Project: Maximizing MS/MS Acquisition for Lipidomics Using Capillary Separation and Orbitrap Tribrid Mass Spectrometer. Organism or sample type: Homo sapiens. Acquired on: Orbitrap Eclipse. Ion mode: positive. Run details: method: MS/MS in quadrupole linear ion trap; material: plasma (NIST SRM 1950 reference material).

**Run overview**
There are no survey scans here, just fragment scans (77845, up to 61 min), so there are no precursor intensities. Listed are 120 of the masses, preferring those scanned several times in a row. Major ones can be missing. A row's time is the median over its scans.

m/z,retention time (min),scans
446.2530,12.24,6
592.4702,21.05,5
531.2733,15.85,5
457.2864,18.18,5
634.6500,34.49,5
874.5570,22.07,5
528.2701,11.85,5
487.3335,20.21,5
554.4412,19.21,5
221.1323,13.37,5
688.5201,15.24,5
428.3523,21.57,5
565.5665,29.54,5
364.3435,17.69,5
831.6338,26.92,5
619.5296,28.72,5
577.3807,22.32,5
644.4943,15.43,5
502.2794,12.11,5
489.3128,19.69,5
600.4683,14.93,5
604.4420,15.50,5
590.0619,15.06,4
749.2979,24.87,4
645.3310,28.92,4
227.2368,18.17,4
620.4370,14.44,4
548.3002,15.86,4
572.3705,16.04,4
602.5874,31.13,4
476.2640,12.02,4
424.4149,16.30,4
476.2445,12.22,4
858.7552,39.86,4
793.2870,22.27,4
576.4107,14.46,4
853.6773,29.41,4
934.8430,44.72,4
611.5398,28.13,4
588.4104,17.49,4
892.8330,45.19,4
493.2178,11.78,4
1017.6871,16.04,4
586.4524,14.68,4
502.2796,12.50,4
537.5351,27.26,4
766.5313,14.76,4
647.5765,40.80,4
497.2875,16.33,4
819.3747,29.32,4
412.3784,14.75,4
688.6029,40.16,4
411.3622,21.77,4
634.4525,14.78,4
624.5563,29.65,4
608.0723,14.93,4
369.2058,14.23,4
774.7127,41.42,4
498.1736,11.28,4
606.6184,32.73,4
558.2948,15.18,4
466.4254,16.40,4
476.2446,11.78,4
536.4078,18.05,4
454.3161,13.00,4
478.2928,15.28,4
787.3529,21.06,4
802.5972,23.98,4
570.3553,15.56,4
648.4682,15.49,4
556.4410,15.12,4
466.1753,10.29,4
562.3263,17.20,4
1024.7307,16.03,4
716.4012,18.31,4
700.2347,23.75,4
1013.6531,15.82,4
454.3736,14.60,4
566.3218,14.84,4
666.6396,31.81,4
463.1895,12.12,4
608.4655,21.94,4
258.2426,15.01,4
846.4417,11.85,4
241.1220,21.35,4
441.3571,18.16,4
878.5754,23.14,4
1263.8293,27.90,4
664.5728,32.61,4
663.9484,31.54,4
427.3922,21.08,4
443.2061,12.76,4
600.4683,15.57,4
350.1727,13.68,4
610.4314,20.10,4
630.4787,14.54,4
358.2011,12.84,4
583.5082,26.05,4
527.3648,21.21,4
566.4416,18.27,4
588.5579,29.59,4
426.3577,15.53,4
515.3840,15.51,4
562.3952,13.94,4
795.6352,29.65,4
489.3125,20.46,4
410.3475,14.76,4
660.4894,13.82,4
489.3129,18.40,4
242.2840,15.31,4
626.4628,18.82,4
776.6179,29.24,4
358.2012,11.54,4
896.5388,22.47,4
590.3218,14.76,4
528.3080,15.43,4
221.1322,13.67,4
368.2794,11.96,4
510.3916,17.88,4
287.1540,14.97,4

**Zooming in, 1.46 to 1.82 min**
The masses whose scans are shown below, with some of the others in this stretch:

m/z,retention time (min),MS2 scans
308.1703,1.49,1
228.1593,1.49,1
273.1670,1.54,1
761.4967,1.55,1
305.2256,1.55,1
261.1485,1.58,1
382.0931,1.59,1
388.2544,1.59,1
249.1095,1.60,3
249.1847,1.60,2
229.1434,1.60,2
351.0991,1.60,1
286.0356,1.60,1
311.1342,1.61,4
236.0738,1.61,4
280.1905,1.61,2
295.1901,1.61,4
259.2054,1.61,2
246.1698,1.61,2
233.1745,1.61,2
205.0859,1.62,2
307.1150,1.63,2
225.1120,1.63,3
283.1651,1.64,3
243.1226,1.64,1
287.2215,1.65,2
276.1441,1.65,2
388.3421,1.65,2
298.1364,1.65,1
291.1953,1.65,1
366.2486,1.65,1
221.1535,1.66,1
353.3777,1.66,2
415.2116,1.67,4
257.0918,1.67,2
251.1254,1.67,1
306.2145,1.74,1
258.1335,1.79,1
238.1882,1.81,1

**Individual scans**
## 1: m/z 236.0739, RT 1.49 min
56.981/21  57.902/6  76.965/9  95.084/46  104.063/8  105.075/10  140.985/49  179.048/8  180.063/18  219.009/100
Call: Best ion formula, uncertain: C12H14NO2S+. This scan alone may not settle the call. Some main peaks are unassigned, so the spectrum may be mixed.

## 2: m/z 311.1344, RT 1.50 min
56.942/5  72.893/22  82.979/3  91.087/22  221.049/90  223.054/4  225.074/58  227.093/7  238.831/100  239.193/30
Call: Reads as siloxane background ion. This scan alone may not settle the call.

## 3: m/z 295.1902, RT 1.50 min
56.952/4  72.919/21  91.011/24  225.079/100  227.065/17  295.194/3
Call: Reads as siloxane background ion. This scan alone may not settle the call.

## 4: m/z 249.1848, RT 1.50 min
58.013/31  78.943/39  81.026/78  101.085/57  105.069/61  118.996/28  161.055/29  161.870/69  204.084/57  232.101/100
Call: Best ion formula, uncertain: C16H25O2+. Some main peaks are unassigned, so the spectrum may be mixed.

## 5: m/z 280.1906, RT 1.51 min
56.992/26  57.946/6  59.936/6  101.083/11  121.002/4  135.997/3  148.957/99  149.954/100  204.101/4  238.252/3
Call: Best ion formula, uncertain: C16H26NO3+. Some main peaks are unassigned, so the spectrum may be mixed.

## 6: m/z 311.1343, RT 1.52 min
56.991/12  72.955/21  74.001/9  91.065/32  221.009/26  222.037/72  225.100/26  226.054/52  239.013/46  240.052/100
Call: Reads as siloxane background ion. This scan alone may not settle the call.

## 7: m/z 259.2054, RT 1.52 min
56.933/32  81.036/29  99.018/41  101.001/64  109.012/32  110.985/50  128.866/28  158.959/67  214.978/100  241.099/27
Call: No confident formula. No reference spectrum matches.

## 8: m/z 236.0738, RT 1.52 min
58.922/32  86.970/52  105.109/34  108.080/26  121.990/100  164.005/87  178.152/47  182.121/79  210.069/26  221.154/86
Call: No confident formula. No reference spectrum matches.

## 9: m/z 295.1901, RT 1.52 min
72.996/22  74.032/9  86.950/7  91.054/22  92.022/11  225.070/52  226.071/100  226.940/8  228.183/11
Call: Reads as siloxane background ion. This scan alone may not settle the call.

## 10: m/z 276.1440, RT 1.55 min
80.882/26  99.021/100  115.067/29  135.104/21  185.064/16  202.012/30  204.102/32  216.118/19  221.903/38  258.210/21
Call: No confident formula. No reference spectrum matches.

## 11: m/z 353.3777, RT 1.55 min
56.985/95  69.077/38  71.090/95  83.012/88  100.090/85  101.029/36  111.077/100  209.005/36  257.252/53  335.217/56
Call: No confident formula. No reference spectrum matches.

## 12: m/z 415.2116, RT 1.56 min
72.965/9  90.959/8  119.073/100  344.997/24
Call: Best ion formula, uncertain: C24H31O6+. This scan alone may not settle the call. Some main peaks are unassigned, so the spectrum may be mixed.

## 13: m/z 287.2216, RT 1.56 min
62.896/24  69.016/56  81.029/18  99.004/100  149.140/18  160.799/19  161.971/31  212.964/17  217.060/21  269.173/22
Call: Best ion formula, uncertain: C16H31O4+. Some main peaks are unassigned, so the spectrum may be mixed.

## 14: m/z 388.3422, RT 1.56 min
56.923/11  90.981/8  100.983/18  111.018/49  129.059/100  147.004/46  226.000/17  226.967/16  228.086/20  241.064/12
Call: Best ion formula, uncertain: C22H46NO4+. Some main peaks are unassigned, so the spectrum may be mixed.

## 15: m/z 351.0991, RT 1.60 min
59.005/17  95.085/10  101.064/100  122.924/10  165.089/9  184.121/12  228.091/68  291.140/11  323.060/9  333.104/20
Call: No confident formula. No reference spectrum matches.

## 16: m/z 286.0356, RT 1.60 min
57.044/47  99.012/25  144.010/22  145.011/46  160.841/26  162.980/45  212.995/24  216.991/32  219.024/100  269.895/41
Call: No confident formula. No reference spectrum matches.

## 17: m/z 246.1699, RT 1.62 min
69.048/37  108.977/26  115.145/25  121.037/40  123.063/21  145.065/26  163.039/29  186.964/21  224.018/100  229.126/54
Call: Best ion formula, uncertain: C12H24NO4+. Some main peaks are unassigned, so the spectrum may be mixed.

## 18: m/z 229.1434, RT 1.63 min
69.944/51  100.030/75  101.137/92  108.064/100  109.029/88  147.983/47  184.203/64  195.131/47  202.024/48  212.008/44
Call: Best ion formula, uncertain: C12H21O4+. This ion alone may not settle the call. Some main peaks are unassigned, so the spectrum may be mixed.

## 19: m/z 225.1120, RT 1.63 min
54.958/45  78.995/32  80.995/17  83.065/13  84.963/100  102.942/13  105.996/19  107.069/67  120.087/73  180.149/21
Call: Ion formula C12H17O4+; adduct and structure open. This scan alone may not settle the call. Some main peaks are unassigned, so the spectrum may be mixed.

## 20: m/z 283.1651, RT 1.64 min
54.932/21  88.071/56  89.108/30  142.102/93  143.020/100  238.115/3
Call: Best ion formula, uncertain: C14H23N2O4+. This scan alone may not settle the call. Some main peaks are unassigned, so the spectrum may be mixed.

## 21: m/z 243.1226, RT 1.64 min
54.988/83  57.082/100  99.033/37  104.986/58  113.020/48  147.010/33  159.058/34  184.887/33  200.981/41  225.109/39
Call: No confident formula. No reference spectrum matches.

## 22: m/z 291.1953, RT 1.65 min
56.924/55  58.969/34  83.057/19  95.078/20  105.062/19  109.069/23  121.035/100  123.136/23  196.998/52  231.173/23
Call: Precursor loses C2H4O2 to 231.173. No confident formula. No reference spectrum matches.

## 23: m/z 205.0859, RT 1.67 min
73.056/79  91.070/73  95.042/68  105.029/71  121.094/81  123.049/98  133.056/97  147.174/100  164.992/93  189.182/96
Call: Best ion formula, uncertain: C12H13O3+. Some main peaks are unassigned, so the spectrum may be mixed.

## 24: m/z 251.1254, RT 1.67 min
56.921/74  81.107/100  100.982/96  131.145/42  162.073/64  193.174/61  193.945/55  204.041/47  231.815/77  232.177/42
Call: Best ion formula, uncertain: C12H20NaO4+. This ion alone may not settle the call. Some main peaks are unassigned, so the spectrum may be mixed.

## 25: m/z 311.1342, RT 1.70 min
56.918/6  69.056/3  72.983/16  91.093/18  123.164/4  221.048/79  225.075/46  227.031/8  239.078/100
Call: Reads as siloxane background ion. This scan alone may not settle the call.

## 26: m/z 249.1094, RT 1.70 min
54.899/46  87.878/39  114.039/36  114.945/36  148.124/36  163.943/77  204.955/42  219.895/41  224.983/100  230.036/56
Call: Ion formula C12H18NaO4+; adduct and structure open. This ion alone may not settle the call. Some main peaks are unassigned, so the spectrum may be mixed.

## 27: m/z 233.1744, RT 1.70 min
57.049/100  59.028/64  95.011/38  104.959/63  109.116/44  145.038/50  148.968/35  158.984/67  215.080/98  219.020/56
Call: No confident formula. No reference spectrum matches.

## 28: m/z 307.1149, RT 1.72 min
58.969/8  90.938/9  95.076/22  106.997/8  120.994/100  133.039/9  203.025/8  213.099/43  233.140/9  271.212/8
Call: Best ion formula, uncertain: C14H20NaO6+. This ion alone may not settle the call. Some main peaks are unassigned, so the spectrum may be mixed.

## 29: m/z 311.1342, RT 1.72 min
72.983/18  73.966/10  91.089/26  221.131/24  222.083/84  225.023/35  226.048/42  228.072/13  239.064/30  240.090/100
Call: Reads as siloxane background ion. This scan alone may not settle the call.

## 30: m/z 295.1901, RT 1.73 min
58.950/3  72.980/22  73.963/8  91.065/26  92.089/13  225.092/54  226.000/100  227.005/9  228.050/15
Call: Reads as siloxane background ion. This scan alone may not settle the call.

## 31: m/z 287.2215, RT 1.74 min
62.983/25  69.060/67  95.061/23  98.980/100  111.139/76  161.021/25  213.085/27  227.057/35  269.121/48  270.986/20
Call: Ion formula C16H31O4+; adduct and structure open. This scan alone may not settle the call. Some main peaks are unassigned, so the spectrum may be mixed.

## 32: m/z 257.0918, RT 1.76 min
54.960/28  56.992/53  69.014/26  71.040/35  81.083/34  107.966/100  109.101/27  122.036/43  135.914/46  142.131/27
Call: No confident formula. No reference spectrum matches.

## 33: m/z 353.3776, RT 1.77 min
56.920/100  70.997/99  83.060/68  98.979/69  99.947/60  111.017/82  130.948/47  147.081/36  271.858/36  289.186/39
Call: No confident formula. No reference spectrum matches.

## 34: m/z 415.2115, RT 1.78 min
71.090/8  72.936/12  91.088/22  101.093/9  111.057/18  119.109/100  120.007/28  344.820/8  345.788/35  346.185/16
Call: Best ion formula, uncertain: C24H31O6+. This scan alone may not settle the call. Some main peaks are unassigned, so the spectrum may be mixed.

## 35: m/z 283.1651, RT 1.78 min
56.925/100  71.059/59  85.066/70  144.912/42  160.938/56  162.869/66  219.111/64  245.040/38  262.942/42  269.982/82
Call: Best ion formula, uncertain: C14H23N2O4+. This scan alone may not settle the call. Some main peaks are unassigned, so the spectrum may be mixed.

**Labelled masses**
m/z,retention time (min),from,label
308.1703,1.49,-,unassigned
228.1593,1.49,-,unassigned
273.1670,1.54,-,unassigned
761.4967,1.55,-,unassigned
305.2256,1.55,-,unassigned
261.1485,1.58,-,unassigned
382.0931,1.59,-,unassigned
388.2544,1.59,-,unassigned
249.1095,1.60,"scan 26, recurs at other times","probably C12H18NaO4+ (the spectrum may be mixed) (perhaps background, or a peak's tail)"
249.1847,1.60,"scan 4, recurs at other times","tentatively C16H25O2+ (the spectrum may be mixed) (perhaps background, or a peak's tail)"
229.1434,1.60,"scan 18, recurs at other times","tentatively C12H21O4+ (the spectrum may be mixed) (perhaps background, or a peak's tail)"
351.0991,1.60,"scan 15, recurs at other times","unassigned (perhaps background, or a peak's tail)"
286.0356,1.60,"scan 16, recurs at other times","unassigned (perhaps background, or a peak's tail)"
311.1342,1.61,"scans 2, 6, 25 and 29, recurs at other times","probably a siloxane background ion (perhaps background, or a peak's tail)"
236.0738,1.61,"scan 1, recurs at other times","tentatively C12H14NO2S+ (the spectrum may be mixed) (perhaps background, or a peak's tail)"
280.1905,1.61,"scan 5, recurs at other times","tentatively C16H26NO3+ (the spectrum may be mixed) (perhaps background, or a peak's tail)"
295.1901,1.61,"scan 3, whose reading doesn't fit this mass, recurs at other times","unassigned (perhaps background, or a peak's tail)"
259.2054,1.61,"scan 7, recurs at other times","unassigned (perhaps background, or a peak's tail)"
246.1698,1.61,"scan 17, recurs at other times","tentatively C12H24NO4+ (the spectrum may be mixed) (perhaps background, or a peak's tail)"
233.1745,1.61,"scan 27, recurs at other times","unassigned (perhaps background, or a peak's tail)"
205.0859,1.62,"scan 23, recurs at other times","tentatively C12H13O3+ (the spectrum may be mixed) (perhaps background, or a peak's tail)"
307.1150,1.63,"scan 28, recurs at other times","tentatively C14H20NaO6+ (the spectrum may be mixed) (perhaps background, or a peak's tail)"
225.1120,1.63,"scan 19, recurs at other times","probably C12H17O4+ (the spectrum may be mixed) (perhaps background, or a peak's tail)"
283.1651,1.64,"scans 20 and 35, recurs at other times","tentatively C14H23N2O4+ (the spectrum may be mixed) (perhaps background, or a peak's tail)"
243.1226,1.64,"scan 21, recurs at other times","unassigned (perhaps background, or a peak's tail)"
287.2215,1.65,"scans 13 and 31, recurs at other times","tentatively C16H31O4+ (the spectrum may be mixed) (perhaps background, or a peak's tail)"
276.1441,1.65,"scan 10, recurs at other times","unassigned (perhaps background, or a peak's tail)"
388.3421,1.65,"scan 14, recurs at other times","tentatively C22H46NO4+ (the spectrum may be mixed) (perhaps background, or a peak's tail)"
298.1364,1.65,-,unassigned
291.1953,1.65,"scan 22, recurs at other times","unassigned (perhaps background, or a peak's tail)"
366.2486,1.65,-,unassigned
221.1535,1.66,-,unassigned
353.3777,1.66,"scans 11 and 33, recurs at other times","unassigned (perhaps background, or a peak's tail)"
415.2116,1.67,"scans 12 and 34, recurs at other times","tentatively C24H31O6+ (the spectrum may be mixed) (perhaps background, or a peak's tail)"
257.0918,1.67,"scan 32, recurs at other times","unassigned (perhaps background, or a peak's tail)"
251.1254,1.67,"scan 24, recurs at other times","tentatively C12H20NaO4+ (the spectrum may be mixed) (perhaps background, or a peak's tail)"
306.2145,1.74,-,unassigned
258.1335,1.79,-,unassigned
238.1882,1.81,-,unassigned